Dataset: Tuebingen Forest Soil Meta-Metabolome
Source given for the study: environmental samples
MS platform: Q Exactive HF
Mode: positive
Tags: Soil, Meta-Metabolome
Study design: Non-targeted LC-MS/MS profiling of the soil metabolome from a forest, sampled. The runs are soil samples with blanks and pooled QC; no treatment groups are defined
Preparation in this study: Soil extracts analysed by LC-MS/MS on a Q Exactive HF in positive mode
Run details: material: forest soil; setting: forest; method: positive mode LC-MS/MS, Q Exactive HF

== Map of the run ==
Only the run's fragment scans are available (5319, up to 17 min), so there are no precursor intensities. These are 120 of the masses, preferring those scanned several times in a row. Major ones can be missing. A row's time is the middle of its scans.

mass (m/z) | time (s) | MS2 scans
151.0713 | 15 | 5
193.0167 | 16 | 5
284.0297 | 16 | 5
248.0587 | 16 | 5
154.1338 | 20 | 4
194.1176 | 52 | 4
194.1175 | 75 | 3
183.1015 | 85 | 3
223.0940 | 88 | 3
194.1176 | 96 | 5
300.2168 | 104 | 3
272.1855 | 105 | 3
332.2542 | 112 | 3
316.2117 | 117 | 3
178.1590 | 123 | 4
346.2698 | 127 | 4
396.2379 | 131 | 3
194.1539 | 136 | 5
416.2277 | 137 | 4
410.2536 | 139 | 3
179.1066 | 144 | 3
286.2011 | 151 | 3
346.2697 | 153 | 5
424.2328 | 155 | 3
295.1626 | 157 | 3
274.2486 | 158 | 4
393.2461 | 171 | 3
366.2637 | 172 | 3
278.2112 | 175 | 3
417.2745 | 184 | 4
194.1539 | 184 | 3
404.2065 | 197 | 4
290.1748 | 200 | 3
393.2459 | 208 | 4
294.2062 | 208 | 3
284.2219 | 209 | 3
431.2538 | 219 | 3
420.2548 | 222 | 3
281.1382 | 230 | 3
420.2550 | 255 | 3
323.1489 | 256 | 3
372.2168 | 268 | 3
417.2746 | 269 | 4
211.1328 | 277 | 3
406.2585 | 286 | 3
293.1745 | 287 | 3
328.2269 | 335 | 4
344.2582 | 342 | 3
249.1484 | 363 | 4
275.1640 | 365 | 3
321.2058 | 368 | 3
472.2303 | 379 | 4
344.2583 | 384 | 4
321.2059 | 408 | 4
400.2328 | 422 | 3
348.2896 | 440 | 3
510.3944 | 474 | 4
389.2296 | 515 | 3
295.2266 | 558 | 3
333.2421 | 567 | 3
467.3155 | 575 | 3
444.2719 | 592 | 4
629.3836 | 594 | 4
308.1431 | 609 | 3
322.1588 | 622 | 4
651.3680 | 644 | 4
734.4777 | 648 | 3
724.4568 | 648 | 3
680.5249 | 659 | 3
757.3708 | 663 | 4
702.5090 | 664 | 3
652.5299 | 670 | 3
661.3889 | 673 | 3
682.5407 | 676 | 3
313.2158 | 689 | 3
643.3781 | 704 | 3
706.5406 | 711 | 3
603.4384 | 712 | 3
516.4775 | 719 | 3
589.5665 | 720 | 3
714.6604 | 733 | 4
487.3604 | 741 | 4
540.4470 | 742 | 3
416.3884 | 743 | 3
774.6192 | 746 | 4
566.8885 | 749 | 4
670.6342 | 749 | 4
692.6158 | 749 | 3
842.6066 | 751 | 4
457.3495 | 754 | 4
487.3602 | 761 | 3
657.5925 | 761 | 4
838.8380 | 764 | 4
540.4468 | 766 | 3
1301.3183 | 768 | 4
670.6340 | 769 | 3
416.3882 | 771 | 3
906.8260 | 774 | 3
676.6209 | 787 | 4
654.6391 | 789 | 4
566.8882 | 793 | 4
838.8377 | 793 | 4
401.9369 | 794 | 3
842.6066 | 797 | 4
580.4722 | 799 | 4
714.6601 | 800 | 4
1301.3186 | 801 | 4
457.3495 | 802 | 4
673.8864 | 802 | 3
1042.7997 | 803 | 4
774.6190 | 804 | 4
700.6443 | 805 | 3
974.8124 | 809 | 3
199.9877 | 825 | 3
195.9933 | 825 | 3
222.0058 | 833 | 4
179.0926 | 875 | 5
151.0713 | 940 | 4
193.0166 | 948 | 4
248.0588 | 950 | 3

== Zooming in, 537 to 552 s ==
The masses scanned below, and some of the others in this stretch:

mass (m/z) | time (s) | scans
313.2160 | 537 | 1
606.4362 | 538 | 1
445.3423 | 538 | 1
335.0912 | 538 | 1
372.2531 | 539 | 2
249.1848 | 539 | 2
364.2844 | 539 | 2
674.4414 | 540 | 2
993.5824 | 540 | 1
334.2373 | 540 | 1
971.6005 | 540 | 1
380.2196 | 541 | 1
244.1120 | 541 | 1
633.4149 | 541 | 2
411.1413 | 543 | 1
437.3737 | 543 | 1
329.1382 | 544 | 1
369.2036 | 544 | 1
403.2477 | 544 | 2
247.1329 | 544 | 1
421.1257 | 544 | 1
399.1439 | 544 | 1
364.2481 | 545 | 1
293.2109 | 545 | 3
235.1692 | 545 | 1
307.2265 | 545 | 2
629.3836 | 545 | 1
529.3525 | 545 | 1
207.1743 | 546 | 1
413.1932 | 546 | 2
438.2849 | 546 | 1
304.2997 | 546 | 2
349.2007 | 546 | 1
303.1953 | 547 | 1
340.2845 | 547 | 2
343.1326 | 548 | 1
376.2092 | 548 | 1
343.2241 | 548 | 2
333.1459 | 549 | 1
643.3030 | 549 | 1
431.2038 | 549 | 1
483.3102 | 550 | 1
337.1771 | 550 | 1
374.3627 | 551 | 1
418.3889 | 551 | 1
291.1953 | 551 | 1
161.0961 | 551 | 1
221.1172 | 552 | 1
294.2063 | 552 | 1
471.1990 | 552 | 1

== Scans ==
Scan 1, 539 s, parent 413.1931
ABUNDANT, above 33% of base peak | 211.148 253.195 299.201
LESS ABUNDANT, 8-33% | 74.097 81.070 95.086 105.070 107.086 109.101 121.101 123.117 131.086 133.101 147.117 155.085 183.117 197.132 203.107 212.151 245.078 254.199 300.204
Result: Ion C22H30NaO6+, likely [M+Na]+ of C22H30O6; structure open. This scan alone may not settle the call. Confidence 0.77.
Peak assignments:
- 299.201 = C20H27O2+
- 253.195 = C19H25+
- 245.078 = C12H14NaO4+
- 211.148 = C16H19+
- 203.107 = C13H15O2+
- 197.132 = C15H17+
- 183.117 = C14H15+
- 155.085 = C12H11+
- 109.101 = C8H13+
- 107.086 = C8H11+
- 105.070 = C8H9+
- 95.086 = C7H11+
- 81.070 = C6H9+

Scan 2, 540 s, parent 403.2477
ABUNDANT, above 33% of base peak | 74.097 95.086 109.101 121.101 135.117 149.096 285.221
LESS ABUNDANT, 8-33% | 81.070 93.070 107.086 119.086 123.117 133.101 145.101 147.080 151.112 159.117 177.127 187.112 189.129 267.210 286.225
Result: Ion C24H35O5+, likely [M+H]+ of C24H34O5; structure open. Confidence 0.89. Class: Prenol lipids.
Peak assignments:
- 285.221 = C20H29O+
- 267.210 = C20H27+
- 187.112 = C13H15O+
- 177.127 = C12H17O+
- 151.112 = C10H15O+
- 147.080 = C10H11O+
- 119.086 = C9H11+
- 109.101 = C8H13+
- 107.086 = C8H11+
- 95.086 = C7H11+
- 93.070 = C7H9+
- 81.070 = C6H9+

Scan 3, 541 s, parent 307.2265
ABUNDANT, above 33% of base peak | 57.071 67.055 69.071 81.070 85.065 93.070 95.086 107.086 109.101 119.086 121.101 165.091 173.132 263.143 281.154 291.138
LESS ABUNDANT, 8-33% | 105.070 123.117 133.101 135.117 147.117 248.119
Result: Ion C19H31O3+, likely [M+H]+ of C19H30O3; structure open. Confidence 0.84.
Peak assignments:
- 165.091 = C10H13O2+
- 119.086 = C9H11+
- 109.101 = C8H13+
- 107.086 = C8H11+
- 105.070 = C8H9+
- 95.086 = C7H11+
- 93.070 = C7H9+
- 85.065 = C5H9O+
- 81.070 = C6H9+
- 69.071 = C5H9+
- 67.055 = C5H7+
- 57.071 = C4H9+

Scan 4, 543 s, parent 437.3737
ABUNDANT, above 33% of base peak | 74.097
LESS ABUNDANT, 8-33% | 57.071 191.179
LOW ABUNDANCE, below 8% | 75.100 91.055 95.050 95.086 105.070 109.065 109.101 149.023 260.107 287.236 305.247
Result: The ion is C26H49N2O3+. Another ion of the same compound would help confirm this. Confidence 0.95.
Peak assignments:
- 305.247 = C20H33O2+
- 191.179 = C14H23+
- 149.023 = C8H5O3+
- 109.101 = C8H13+
- 109.065 = C7H9O+
- 105.070 = C8H9+
- 95.086 = C7H11+
- 95.050 = C6H7O+
- 91.055 = C7H7+
- 74.097 = C4H12N+
- 57.071 = C4H9+

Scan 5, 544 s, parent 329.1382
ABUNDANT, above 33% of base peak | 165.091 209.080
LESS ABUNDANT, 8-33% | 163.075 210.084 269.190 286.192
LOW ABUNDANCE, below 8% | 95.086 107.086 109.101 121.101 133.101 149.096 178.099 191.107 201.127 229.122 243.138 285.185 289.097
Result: Ion C19H21O5+, likely [M+H]+ of C19H20O5; structure open. Confidence 0.84.
Peak assignments:
- 243.138 = C16H19O2+ (loss of C3H2O3)
- 229.122 = C15H17O2+
- 209.080 = C11H13O4+
- 201.127 = C14H17O+
- 191.107 = C12H15O2+
- 165.091 = C10H13O2+
- 163.075 = C10H11O2+
- 109.101 = C8H13+
- 107.086 = C8H11+
- 95.086 = C7H11+

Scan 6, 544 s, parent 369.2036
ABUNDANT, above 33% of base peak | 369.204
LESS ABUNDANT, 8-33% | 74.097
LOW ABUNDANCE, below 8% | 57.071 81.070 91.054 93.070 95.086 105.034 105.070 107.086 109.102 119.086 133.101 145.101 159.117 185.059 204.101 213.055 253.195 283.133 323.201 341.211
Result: Tentative composition C21H30NaO4+.

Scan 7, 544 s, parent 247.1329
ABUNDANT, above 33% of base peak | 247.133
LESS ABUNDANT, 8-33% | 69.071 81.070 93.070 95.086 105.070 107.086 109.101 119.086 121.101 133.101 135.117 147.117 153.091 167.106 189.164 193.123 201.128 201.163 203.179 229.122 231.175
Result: The ion is C15H19O3+. Confidence 1.00.
Peak assignments:
- 247.133 = C15H19O3+ (precursor)
- 229.122 = C15H17O2+ (loss of H2O)
- 201.128 = C14H17O+ (loss of CH2O2)
- 193.123 = C12H17O2+ (loss of C3H2O)
- 167.106 = C10H15O2+ (loss of C5H4O)
- 153.091 = C9H13O2+ (loss of C6H6O)
- 119.086 = C9H11+
- 109.101 = C8H13+
- 107.086 = C8H11+
- 105.070 = C8H9+
- 95.086 = C7H11+
- 93.070 = C7H9+
- 81.070 = C6H9+
- 69.071 = C5H9+

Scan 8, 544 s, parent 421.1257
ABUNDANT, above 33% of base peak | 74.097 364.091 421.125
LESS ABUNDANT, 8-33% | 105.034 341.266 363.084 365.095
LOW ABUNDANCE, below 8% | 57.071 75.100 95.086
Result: The ion is C22H22NaO7+. Another ion of the same compound would help confirm this.

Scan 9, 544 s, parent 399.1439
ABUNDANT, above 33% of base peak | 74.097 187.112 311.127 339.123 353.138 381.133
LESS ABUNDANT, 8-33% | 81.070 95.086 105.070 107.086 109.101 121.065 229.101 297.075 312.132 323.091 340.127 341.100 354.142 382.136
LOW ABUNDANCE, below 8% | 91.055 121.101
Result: Ion C22H23O7+, likely [M+H]+ of C22H22O7; structure open. Confidence 0.86.
Peak assignments:
- 381.133 = C22H21O6+ (loss of H2O)
- 353.138 = C21H21O5+ (loss of CH2O2)
- 339.123 = C20H19O5+ (loss of C2H4O2)
- 311.127 = C19H19O4+ (loss of C3H4O3)
- 297.075 = C17H13O5+
- 229.101 = C18H13+
- 187.112 = C13H15O+
- 121.065 = C8H9O+
- 109.101 = C8H13+
- 107.086 = C8H11+
- 105.070 = C8H9+
- 95.086 = C7H11+
- 91.055 = C7H7+
- 81.070 = C6H9+

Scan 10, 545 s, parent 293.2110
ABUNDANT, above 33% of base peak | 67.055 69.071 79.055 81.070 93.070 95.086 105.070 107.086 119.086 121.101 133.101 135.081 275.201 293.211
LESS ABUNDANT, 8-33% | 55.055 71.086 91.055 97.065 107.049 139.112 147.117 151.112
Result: Ion C18H29O3+, likely [M+H]+ of C18H28O3; structure open. Confidence 0.84.
Peak assignments:
- 293.211 = C18H29O3+ (precursor)
- 275.201 = C18H27O2+ (loss of H2O)
- 151.112 = C10H15O+
- 139.112 = C9H15O+
- 135.081 = C9H11O+
- 119.086 = C9H11+
- 107.086 = C8H11+
- 107.049 = C7H7O+
- 105.070 = C8H9+
- 97.065 = C6H9O+
- 95.086 = C7H11+
- 93.070 = C7H9+
- 91.055 = C7H7+
- 81.070 = C6H9+
- 79.055 = C6H7+
- 71.086 = C5H11+
- 69.071 = C5H9+
- 67.055 = C5H7+
- 55.055 = C4H7+
Possible structures for C18H28O3 [M+H]+ (probability):
- 0.04 12,13(S)-EOTrE, CCC=CCC1OC1=CC=CCCCCCCCC(=O)O
- 0.96 other

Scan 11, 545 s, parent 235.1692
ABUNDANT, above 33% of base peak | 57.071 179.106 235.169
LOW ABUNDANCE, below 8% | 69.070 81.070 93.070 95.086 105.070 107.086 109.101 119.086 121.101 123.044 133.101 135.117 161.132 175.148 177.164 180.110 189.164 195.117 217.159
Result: Ion C15H23O2+, likely [M+H]+ of C15H22O2; structure open. Confidence 0.91.
Peak assignments:
- 235.169 = C15H23O2+ (precursor)
- 217.159 = C15H21O+ (loss of H2O)
- 189.164 = C14H21+ (loss of CH2O2)
- 179.106 = C11H15O2+ (loss of C4H8)
- 177.164 = C13H21+ (loss of C2H2O2)
- 175.148 = C13H19+ (loss of C2H4O2)
- 161.132 = C12H17+ (loss of C3H6O2)
- 123.044 = C7H7O2+
- 119.086 = C9H11+
- 109.101 = C8H13+
- 107.086 = C8H11+
- 105.070 = C8H9+
- 95.086 = C7H11+
- 93.070 = C7H9+
- 81.070 = C6H9+
- 69.070 = C5H9+
- 57.071 = C4H9+
Possible structures for C15H22O2 [M+H]+ (probability):
- 0.07 3,5-Di-tert-butylsalicylaldehyde, CC(C)(C)c1cc(C=O)c(O)c(C(C)(C)C)c1
- 0.04 3,5-Ditert-butyl-4-hydroxybenzaldehyde, CC(C)(C)c1cc(C=O)cc(C(C)(C)C)c1O
- 0.89 other

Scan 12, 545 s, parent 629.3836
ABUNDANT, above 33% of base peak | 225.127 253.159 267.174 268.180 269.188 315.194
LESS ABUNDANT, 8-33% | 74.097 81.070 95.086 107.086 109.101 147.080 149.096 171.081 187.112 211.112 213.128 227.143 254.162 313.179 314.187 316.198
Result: Tentative composition C40H53O6+. Confidence 0.58.
Peak assignments:
- 267.174 = C19H23O+
- 253.159 = C18H21O+
- 227.143 = C16H19O+
- 225.127 = C16H17O+
- 213.128 = C15H17O+
- 211.112 = C15H15O+
- 187.112 = C13H15O+
- 171.081 = C12H11O+
- 147.080 = C10H11O+
- 109.101 = C8H13+
- 107.086 = C8H11+
- 95.086 = C7H11+
- 81.070 = C6H9+

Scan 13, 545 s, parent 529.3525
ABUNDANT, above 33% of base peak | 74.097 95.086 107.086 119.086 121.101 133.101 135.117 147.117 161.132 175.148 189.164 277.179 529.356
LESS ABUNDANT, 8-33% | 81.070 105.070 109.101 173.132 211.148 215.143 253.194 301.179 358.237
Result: Ion C32H49O6+, likely [M+H]+ of C32H48O6; structure open. Confidence 0.87. Class: Prenol lipids.
Peak assignments:
- 529.356 = C32H49O6+ (precursor)
- 301.179 = C19H25O3+
- 277.179 = C17H25O3+
- 215.143 = C15H19O+
- 211.148 = C16H19+
- 189.164 = C14H21+
- 175.148 = C13H19+
- 161.132 = C12H17+
- 119.086 = C9H11+
- 109.101 = C8H13+
- 107.086 = C8H11+
- 105.070 = C8H9+
- 95.086 = C7H11+
- 81.070 = C6H9+

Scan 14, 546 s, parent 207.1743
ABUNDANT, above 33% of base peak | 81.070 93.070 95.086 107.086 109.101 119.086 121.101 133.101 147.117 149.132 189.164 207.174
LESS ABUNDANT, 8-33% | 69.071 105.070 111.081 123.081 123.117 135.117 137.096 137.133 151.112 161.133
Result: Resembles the [M+H]+ spectrum of b-Caryophyllene oxide (C=C1CCC2OC2(C)CCC2C1CC2(C)C, m/z 221.1900); the precursor differs by -CH2. So [M+H]+ of C14H22O. Most simply one CH2 fewer (demethylated form or lower homolog), position undetermined. The scaffold is a hypothesis.
Peak assignments:
- 207.174 = C14H23O+ (precursor)
- 189.164 = C14H21+ (loss of H2O)
- 161.133 = C12H17+ (loss of C2H6O)
- 151.112 = C10H15O+ (loss of C4H8)
- 149.132 = C11H17+ (loss of C3H6O)
- 137.133 = C10H17+ (loss of C4H6O)
- 137.096 = C9H13O+ (loss of C5H10)
- 123.081 = C8H11O+ (loss of C6H12)
- 119.086 = C9H11+ (loss of C5H12O)
- 111.081 = C7H11O+ (loss of C7H12)
- 109.101 = C8H13+ (loss of C6H10O)
- 107.086 = C8H11+
- 105.070 = C8H9+
- 95.086 = C7H11+
- 93.070 = C7H9+
- 81.070 = C6H9+
- 69.071 = C5H9+

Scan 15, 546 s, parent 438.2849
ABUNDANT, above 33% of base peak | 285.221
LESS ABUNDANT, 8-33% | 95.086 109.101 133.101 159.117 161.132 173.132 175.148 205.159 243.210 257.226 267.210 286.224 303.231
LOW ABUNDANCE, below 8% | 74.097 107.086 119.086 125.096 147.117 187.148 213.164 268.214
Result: Ion C24H40NO6+, likely [M+NH4]+ of C24H36O6; structure open. Confidence 0.93.
Peak assignments:
- 303.231 = C20H31O2+
- 285.221 = C20H29O+
- 257.226 = C19H29+
- 243.210 = C18H27+
- 213.164 = C16H21+
- 205.159 = C14H21O+
- 187.148 = C14H19+
- 175.148 = C13H19+
- 161.132 = C12H17+
- 125.096 = C8H13O+
- 119.086 = C9H11+
- 109.101 = C8H13+
- 107.086 = C8H11+
- 95.086 = C7H11+

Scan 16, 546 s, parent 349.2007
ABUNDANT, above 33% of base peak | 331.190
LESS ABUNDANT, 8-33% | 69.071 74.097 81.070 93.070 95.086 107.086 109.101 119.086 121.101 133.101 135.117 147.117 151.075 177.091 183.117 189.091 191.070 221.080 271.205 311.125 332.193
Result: Ion C20H29O5+, likely [M+H]+ of C20H28O5; structure open. Confidence 0.89.
Peak assignments:
- 331.190 = C20H27O4+ (loss of H2O)
- 271.205 = C19H27O+ (loss of CH2O4)
- 221.080 = C12H13O4+
- 191.070 = C11H11O3+
- 189.091 = C12H13O2+
- 183.117 = C14H15+
- 177.091 = C11H13O2+
- 151.075 = C9H11O2+
- 119.086 = C9H11+
- 109.101 = C8H13+
- 107.086 = C8H11+
- 95.086 = C7H11+
- 93.070 = C7H9+
- 81.070 = C6H9+
- 69.071 = C5H9+

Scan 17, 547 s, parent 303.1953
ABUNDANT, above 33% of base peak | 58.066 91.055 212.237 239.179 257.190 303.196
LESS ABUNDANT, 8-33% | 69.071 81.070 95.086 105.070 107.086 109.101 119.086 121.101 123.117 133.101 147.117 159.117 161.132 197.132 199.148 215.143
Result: The ion is C19H27O3+. Confidence 1.00.
Peak assignments:
- 303.196 = C19H27O3+ (precursor)
- 257.190 = C18H25O+ (loss of CH2O2)
- 239.179 = C18H23+ (loss of CH2O2 + H2O)
- 215.143 = C15H19O+ (loss of C4H8O2)
- 199.148 = C15H19+
- 197.132 = C15H17+
- 161.132 = C12H17+
- 119.086 = C9H11+
- 109.101 = C8H13+
- 107.086 = C8H11+
- 105.070 = C8H9+
- 95.086 = C7H11+
- 91.055 = C7H7+
- 81.070 = C6H9+
- 69.071 = C5H9+

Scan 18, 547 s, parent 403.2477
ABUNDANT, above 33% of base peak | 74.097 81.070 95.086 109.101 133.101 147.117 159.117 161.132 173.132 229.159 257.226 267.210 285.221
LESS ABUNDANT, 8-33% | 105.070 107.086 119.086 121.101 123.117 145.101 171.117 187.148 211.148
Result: The ion is C24H35O5+. Confidence 1.00.
Peak assignments:
- 285.221 = C20H29O+
- 267.210 = C20H27+
- 257.226 = C19H29+
- 229.159 = C16H21O+
- 211.148 = C16H19+
- 187.148 = C14H19+
- 171.117 = C13H15+
- 161.132 = C12H17+
- 119.086 = C9H11+
- 109.101 = C8H13+
- 107.086 = C8H11+
- 105.070 = C8H9+
- 95.086 = C7H11+
- 81.070 = C6H9+

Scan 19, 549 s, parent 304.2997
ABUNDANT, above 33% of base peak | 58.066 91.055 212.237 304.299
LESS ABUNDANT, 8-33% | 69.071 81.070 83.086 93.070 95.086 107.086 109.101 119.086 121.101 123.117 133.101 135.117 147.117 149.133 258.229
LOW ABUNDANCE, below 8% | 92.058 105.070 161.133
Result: Tentative composition C21H38N+. This scan alone may not settle the call. Confidence 0.88.
Peak assignments:
- 304.299 = C21H38N+ (precursor)
- 212.237 = C14H30N+ (loss of C7H8)
- 161.133 = C12H17+
- 149.133 = C11H17+
- 119.086 = C9H11+
- 109.101 = C8H13+
- 107.086 = C8H11+
- 105.070 = C8H9+
- 95.086 = C7H11+
- 93.070 = C7H9+
- 91.055 = C7H7+
- 83.086 = C6H11+
- 81.070 = C6H9+
- 69.071 = C5H9+
- 58.066 = C3H8N+
Possible structures for C21H38N [M]+ (probability):
- 0.42 Benzododecinium, CCCCCCCCCCCC[N+](C)(C)Cc1ccccc1
- 0.08 Cetylpyridinium, CCCCCCCCCCCCCCCC[n+]1ccccc1
- 0.50 other

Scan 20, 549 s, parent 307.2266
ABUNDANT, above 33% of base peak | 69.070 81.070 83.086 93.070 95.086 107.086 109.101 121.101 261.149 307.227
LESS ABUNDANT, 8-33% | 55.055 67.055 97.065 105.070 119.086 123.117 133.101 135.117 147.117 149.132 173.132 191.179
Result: The ion is C19H31O3+. Confidence 1.00.
Peak assignments:
- 307.227 = C19H31O3+ (precursor)
- 191.179 = C14H23+
- 149.132 = C11H17+
- 119.086 = C9H11+
- 109.101 = C8H13+
- 107.086 = C8H11+
- 105.070 = C8H9+
- 97.065 = C6H9O+
- 95.086 = C7H11+
- 93.070 = C7H9+
- 83.086 = C6H11+
- 81.070 = C6H9+
- 69.070 = C5H9+
- 67.055 = C5H7+
- 55.055 = C4H7+

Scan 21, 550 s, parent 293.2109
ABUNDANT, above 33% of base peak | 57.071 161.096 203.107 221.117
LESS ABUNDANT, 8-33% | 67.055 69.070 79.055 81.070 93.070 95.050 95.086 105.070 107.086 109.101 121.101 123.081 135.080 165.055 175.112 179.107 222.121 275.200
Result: The ion is C18H29O3+. Confidence 0.97. Class: Fatty Acyls. This scan alone may not settle the call.
Peak assignments:
- 275.200 = C18H27O2+ (loss of H2O)
- 221.117 = C13H17O3+ (loss of C5H12)
- 179.107 = C11H15O2+
- 175.112 = C12H15O+
- 165.055 = C9H9O3+
- 161.096 = C11H13O+
- 135.080 = C9H11O+
- 123.081 = C8H11O+
- 109.101 = C8H13+
- 107.086 = C8H11+
- 105.070 = C8H9+
- 95.086 = C7H11+
- 95.050 = C6H7O+
- 93.070 = C7H9+
- 81.070 = C6H9+
- 79.055 = C6H7+
- 69.070 = C5H9+
- 67.055 = C5H7+
- 57.071 = C4H9+
Possible structures (probability):
- 0.08 10-OPDA, CCC=CCC1C=CC(=O)C1CCCCCCCC(=O)O as [M+H]+
- 0.04 8-(3-hydroxy-5-oxo-2-pent-2-enylcyclopentyl)octanoic acid, CCC=CCC1C(O)CC(=O)C1CCCCCCCC(=O)O as [M+H-H2O]+
- 0.88 other

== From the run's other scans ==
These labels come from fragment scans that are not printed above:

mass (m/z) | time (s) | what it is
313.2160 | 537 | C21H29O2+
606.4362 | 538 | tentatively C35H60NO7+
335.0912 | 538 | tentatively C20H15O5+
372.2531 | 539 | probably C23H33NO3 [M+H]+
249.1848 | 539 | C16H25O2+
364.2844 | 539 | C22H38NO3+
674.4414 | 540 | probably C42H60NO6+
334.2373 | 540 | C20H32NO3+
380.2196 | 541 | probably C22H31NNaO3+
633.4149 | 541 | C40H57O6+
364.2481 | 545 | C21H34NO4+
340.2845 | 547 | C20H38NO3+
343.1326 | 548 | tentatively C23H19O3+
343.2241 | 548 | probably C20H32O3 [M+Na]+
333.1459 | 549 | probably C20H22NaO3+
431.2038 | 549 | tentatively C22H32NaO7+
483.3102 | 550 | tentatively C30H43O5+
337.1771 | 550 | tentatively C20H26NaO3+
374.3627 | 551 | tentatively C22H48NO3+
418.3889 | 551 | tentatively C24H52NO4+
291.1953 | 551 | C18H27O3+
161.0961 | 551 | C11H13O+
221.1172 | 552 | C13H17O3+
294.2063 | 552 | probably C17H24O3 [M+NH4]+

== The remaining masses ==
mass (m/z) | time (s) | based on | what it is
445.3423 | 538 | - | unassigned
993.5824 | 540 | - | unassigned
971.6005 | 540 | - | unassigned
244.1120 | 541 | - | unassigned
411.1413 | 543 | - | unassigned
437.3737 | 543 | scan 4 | probably C26H49N2O3+
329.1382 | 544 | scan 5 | probably C19H20O5 [M+H]+
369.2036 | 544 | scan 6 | tentatively C21H30NaO4+
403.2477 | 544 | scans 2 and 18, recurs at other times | probably C24H34O5 [M+H]+ (perhaps background, or a peak's tail)
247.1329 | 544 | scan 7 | C15H19O3+
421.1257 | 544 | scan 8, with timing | probably [M+Na]+ of the molecule that gives 399.1439 (C22H22O7)
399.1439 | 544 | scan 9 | probably C22H22O7 [M+H]+
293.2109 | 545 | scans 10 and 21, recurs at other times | probably C18H28O3 [M+H]+ (perhaps background, or a peak's tail)
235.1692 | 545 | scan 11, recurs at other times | probably C15H22O2 [M+H]+ (perhaps background, or a peak's tail)
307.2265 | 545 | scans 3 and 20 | probably C19H30O3 [M+H]+
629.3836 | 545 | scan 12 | tentatively C40H53O6+
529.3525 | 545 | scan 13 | probably C32H48O6 [M+H]+
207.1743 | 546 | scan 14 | probably C14H22O [M+H]+
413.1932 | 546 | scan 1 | probably C22H30O6 [M+Na]+
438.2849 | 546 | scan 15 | probably C24H36O6 [M+NH4]+
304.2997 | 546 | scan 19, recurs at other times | tentatively C21H38N+ (perhaps background, or a peak's tail)
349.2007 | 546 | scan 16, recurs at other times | probably C20H28O5 [M+H]+ (perhaps background, or a peak's tail)
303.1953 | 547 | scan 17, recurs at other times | C19H27O3+ (perhaps background, or a peak's tail)
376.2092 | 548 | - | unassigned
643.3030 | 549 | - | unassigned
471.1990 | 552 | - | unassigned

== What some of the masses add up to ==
- At 544 s, 2 masses probably come from one molecule, C22H22O7: 399.1439 [M+H]+ and 421.1257 [M+Na]+.